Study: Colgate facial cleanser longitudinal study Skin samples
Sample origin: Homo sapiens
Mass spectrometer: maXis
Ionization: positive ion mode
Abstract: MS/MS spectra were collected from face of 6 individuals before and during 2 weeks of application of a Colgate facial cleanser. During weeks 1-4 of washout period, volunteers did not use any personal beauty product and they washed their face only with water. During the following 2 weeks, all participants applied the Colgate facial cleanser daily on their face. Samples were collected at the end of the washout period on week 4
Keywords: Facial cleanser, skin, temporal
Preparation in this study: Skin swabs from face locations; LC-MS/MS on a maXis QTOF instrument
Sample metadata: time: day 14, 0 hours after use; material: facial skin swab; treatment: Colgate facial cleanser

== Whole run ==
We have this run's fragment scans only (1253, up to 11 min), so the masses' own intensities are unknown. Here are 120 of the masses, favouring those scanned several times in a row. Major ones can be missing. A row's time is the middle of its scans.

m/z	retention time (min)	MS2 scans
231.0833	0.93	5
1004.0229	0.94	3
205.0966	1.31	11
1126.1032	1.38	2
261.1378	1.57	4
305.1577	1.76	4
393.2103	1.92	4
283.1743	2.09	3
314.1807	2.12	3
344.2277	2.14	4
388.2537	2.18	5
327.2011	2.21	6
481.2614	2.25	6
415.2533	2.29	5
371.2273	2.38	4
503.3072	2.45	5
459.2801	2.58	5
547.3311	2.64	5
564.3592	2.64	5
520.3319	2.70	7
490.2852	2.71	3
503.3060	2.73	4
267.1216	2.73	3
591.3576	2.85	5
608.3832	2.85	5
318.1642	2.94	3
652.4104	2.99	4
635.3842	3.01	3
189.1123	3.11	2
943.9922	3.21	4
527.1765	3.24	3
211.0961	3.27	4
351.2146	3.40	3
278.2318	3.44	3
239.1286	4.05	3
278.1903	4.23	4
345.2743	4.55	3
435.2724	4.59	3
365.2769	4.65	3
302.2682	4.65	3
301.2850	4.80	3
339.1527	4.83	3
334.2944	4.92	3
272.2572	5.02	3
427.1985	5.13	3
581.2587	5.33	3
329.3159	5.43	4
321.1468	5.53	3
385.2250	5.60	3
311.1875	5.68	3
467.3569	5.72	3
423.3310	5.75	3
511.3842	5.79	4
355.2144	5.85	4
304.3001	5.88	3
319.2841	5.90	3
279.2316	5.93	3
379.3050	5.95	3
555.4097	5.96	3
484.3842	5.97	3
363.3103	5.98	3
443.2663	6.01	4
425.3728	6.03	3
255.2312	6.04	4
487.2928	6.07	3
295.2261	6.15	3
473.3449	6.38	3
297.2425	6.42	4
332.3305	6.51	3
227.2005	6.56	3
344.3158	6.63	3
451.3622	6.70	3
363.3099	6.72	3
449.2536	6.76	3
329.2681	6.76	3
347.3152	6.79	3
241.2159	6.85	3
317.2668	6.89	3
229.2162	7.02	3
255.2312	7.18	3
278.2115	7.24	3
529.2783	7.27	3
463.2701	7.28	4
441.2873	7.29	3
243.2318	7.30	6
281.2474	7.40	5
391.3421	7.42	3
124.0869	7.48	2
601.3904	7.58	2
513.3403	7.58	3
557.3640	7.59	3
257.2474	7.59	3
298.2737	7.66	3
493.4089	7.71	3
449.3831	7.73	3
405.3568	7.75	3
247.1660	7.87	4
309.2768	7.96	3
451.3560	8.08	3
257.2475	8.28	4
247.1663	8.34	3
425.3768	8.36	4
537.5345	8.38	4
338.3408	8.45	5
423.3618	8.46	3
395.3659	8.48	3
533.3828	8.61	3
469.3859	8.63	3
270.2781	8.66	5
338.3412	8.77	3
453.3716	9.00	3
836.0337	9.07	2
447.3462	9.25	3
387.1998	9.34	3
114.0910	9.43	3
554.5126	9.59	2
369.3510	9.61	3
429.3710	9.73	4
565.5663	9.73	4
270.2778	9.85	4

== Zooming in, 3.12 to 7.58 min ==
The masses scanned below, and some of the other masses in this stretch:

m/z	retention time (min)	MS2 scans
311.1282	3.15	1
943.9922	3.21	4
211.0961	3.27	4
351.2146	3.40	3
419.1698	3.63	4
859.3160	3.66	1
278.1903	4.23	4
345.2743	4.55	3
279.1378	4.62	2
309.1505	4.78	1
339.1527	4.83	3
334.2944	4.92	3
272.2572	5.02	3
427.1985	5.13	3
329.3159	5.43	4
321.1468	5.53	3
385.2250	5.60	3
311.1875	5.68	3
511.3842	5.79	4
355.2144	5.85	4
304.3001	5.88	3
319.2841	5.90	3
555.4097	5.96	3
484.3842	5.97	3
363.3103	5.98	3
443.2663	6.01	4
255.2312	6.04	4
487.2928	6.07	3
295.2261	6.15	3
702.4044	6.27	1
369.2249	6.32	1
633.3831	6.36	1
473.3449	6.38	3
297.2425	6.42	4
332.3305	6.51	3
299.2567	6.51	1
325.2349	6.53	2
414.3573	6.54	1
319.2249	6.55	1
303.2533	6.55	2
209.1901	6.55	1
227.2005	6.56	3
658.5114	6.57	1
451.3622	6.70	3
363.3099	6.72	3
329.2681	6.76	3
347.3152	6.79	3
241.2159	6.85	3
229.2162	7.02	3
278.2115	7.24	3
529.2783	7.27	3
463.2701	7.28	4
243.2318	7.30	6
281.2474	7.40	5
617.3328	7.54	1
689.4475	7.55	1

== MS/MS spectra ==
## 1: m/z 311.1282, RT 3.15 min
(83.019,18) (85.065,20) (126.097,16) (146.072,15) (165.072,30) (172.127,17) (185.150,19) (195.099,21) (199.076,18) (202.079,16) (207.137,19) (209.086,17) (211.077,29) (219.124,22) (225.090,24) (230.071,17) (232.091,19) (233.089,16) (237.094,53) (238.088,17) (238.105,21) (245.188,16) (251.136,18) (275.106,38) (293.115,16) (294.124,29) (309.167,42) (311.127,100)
Losses from the precursor: 2 H2O to 275.106, C6H10O4 to 165.072. No confident formula. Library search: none.

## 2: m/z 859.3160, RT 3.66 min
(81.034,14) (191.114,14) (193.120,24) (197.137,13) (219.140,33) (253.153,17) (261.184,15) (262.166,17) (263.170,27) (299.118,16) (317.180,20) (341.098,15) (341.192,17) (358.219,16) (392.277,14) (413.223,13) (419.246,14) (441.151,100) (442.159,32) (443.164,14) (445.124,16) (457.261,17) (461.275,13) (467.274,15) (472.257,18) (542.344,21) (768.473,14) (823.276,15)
Tentatively syringaresinol, COc1cc(C2OCC3C(c4cc(OC)c(O)c(OC)c4)OCC23)cc(OC)c1O (C22H26O8, [2M+Na]+). This ion alone may not settle the call.
Fragment ions: 81.034 = C5H5O+ | 193.120 = C10H18NaO2+

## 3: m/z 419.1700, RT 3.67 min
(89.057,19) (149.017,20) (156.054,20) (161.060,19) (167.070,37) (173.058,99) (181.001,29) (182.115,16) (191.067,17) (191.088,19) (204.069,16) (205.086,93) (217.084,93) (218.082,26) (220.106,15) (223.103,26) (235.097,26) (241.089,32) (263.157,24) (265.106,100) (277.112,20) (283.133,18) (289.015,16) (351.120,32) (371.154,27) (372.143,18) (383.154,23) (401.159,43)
Appears at about the same time as scan 2, and the two masses fit one molecule, C22H26O8, as [2M+Na]+ there and [M+H]+ here. Tentatively syringaresinol, COc1cc(C2OCC3C(c4cc(OC)c(O)c(OC)c4)OCC23)cc(OC)c1O (C22H26O8, [M+H]+). Much of the strong signal is not assigned to this ion.

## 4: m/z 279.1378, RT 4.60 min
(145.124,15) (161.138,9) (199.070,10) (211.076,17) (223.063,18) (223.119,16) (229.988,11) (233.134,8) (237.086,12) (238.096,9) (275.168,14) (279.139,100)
Best ion formula, uncertain: C19H19O2+. This spectrum alone may not be enough to confirm it.

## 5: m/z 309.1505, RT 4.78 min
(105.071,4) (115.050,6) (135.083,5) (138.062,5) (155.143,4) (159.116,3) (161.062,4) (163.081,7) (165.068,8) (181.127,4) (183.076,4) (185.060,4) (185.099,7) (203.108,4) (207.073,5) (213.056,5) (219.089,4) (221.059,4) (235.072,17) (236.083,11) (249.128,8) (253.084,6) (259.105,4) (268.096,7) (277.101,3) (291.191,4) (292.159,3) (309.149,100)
Best ion formula, uncertain: C20H21O3+. This scan alone may not settle the call.

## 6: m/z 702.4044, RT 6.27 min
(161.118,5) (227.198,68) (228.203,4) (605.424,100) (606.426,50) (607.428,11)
Best ion formula, uncertain: C30H65NNaO13S+. This ion alone may not settle the call.
Fragment ions: 161.118 = C8H17O3+ | 227.198 = C14H27O2+ | 605.424 = C30H62NaO10+ (loss of H3NO3S)

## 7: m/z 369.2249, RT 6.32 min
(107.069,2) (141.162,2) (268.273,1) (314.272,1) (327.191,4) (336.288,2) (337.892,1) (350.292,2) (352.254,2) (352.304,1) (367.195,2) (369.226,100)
Low-mass fragments fit 141.162 C10H21+, 107.069 C4H11O3+. No confident formula. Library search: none.

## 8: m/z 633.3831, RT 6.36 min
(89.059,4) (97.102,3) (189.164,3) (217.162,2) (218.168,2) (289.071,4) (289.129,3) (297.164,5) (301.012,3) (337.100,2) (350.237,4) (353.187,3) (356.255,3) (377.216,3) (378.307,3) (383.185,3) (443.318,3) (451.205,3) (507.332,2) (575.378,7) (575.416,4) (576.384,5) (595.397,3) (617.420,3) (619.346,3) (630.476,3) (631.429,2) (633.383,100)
Low-mass fragments fit 97.102 C7H13+, 89.059 C4H9O2+. Commonly read as 89.059 (polyethylene glycol unit), though other structures fit. No confident formula. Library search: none.

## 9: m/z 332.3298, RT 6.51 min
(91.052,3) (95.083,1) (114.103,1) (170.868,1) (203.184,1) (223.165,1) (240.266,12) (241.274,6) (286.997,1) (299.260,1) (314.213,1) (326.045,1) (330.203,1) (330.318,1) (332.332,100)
Tentatively Benzyl-dimethyl-tetradecylammonium, CCCCCCCCCCCCCC[N+](C)(C)Cc1ccccc1 or a related isomer (C23H42N, [M]+). Class: Benzene and substituted derivatives. This scan alone may not settle the call.
Fragment ions: 240.266 = C16H34N+ (loss of C7H8) | 332.332 = C23H42N+ (precursor)

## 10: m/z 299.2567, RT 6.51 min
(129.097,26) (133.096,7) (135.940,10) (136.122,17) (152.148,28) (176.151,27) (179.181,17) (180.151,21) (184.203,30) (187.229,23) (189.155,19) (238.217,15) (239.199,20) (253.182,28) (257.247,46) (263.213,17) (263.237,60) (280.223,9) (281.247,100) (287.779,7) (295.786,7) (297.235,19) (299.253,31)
Ion C18H35O3+, likely [M+H]+ of C18H34O3; structure open.

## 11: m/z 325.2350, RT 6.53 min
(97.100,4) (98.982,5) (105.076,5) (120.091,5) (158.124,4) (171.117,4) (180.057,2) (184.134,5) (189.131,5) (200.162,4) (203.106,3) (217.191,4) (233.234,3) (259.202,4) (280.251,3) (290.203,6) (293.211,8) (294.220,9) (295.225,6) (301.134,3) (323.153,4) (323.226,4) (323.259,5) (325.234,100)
Ion formula C19H33O4+; adduct and structure open. This scan alone may not settle the call.

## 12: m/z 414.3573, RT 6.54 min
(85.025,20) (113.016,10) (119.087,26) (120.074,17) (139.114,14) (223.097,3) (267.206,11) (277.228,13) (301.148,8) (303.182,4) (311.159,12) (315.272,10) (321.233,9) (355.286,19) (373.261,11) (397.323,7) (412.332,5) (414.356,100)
Best ion formula, uncertain: C24H48NO4+.

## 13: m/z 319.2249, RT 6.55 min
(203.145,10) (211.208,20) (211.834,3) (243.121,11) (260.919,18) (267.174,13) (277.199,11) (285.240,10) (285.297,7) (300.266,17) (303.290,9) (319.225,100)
Best ion formula, uncertain: C20H31O3+. This scan alone may not settle the call.

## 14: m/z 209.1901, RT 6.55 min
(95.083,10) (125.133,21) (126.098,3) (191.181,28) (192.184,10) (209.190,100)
Ion formula C14H25O+; adduct and structure open. This scan alone may not settle the call.

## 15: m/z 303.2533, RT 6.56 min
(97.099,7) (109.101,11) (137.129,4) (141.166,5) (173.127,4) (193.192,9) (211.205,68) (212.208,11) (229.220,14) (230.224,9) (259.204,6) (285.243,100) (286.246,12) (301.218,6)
Tentatively the lipid MG 14:0 (C17H34O4, [M+H]+). This scan alone may not settle the call.
Fragment ions: 109.101 = C8H13+ | 211.205 = C14H27O+ (loss of C3H8O3) | 285.243 = C17H33O3+ (loss of H2O)

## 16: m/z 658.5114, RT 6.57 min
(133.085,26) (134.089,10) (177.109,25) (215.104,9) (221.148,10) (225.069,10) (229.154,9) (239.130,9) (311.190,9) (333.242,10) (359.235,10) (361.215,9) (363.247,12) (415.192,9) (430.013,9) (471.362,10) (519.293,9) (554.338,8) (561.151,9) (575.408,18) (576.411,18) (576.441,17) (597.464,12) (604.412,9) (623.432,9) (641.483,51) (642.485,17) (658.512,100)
Best ion formula, uncertain: C33H72NO11+. This ion alone may not settle the call.

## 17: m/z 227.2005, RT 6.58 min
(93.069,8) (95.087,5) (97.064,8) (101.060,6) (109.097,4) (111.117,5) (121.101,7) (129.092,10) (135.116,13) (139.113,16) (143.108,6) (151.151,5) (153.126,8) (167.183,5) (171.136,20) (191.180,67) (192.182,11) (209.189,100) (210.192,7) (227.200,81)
Tentatively delta-Tetradecalactone, CCCCCCCCCC1CCCC(=O)O1 or a related isomer (C14H26O2, [M+H]+).
Fragment ions: 93.069 = C7H9+ | 97.064 = C6H9O+ | 101.060 = C5H9O2+ | 111.117 = C8H15+ | 121.101 = C9H13+ | 129.092 = C7H13O2+ (loss of C7H14) | 139.113 = C9H15O+ (loss of C5H12O) | 143.108 = C8H15O2+ (loss of C6H12) | 153.126 = C10H17O+ (loss of C4H10O) | 191.180 = C14H23+ (loss of 2 H2O) | 209.189 = C14H25O+ (loss of H2O) | 227.200 = C14H27O2+ (precursor)
Candidates for C14H26O2 [M+H]+, with the chance of each: 36% delta-Tetradecalactone, CCCCCCCCCC1CCCC(=O)O1 | 7% gamma-Tetradecalactone, CCCCCCCCCCC1CCC(=O)O1 | 4% 8-heptyloxocan-2-one, CCCCCCCC1CCCCCC(=O)O1 | 53% something else

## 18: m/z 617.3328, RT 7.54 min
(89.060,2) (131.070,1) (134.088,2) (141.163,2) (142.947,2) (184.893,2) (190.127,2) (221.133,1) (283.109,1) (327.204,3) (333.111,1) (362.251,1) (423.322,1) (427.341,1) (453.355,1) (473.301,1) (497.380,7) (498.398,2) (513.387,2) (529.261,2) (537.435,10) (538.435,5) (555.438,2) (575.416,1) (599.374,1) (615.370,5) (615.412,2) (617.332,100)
Low-mass fragments fit 141.163 C10H21+, 89.060 C4H9O2+. Commonly read as 89.060 (polyethylene glycol unit), though other structures fit. No confident formula. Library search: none.

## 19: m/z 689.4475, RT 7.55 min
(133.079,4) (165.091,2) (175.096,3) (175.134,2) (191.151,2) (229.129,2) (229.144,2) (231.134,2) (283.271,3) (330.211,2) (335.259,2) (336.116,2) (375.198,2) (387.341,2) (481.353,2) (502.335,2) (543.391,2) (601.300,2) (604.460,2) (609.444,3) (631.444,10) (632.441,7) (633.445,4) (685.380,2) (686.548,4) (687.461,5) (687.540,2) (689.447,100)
Best ion formula, uncertain: C34H66NaO12+. This scan alone may not settle the call.

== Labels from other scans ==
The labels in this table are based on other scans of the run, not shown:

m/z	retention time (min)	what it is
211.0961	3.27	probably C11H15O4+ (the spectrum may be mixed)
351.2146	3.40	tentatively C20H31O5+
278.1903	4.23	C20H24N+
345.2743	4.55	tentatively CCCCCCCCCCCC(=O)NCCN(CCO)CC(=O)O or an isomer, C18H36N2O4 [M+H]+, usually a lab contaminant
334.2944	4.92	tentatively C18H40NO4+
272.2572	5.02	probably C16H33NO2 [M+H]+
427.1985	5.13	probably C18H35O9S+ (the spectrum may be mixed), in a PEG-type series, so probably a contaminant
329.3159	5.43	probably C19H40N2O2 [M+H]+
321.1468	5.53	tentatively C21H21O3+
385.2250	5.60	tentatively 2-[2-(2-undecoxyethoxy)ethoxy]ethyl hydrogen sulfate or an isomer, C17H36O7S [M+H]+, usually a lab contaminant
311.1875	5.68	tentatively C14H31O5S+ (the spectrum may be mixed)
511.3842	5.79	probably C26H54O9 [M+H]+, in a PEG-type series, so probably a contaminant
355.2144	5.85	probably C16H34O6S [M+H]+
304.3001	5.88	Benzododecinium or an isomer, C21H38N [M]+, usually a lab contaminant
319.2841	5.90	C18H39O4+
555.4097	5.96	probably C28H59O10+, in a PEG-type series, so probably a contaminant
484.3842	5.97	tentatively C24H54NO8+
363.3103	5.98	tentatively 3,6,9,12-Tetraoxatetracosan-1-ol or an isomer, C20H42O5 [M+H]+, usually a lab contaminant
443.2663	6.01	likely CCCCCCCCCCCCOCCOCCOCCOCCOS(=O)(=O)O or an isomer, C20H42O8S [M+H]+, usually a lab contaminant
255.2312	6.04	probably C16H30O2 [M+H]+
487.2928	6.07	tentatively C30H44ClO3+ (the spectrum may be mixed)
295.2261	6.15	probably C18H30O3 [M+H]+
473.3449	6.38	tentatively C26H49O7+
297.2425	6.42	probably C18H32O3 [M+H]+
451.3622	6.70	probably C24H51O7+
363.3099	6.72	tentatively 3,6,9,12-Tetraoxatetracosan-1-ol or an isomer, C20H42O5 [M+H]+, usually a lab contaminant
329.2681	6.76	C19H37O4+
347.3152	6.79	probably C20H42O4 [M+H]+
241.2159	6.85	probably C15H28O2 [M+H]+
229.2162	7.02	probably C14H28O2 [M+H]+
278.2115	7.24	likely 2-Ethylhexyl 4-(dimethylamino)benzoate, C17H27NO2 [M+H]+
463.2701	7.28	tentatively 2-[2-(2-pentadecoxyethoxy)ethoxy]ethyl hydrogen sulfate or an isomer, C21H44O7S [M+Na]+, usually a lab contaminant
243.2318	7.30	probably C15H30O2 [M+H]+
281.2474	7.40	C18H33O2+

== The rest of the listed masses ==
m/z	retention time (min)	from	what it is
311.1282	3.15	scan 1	not assigned
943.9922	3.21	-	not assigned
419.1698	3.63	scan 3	tentatively syringaresinol, C22H26O8 [M+H]+ (the spectrum may be mixed)
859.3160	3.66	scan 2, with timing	probably [2M+Na]+ of the molecule that gives 419.1698 (tentatively syringaresinol)
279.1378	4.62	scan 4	tentatively C19H19O2+
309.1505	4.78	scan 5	tentatively C20H21O3+
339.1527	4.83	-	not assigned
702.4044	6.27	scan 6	tentatively C30H65NNaO13S+
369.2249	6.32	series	likely a PEG-type polymer or detergent, one of a series with steps of C2H4O
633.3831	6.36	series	likely a PEG-type polymer or detergent, one of a series with steps of C2H4O
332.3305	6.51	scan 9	tentatively Benzyl-dimethyl-tetradecylammonium or an isomer, C23H42N [M]+, usually a lab contaminant
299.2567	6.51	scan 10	probably C18H34O3 [M+H]+
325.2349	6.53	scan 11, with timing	probably C19H33O4+, though it may just be [M+Na]+ of the molecule that gives 303.2533 (tentatively MG 14:0)
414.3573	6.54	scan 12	tentatively C24H48NO4+
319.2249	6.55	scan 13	tentatively C20H31O3+
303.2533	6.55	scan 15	tentatively MG 14:0, C17H34O4 [M+H]+
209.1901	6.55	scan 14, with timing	probably [M+H-H2O]+ of the molecule that gives 227.2005 (tentatively delta-Tetradecalactone or an isomer)
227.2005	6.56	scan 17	tentatively delta-Tetradecalactone or an isomer, C14H26O2 [M+H]+
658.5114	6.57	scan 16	tentatively C33H72NO11+
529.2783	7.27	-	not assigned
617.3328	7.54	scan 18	not assigned
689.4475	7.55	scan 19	tentatively C34H66NaO12+

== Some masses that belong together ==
- At 3.63 min, 2 masses probably come from one molecule, tentatively syringaresinol (C22H26O8): 419.1698 [M+H]+ and 859.3160 [2M+Na]+.
- At 6.56 min, 2 masses probably come from one molecule, tentatively delta-Tetradecalactone or an isomer (C14H26O2): 227.2005 [M+H]+ and 209.1901 [M+H-H2O]+.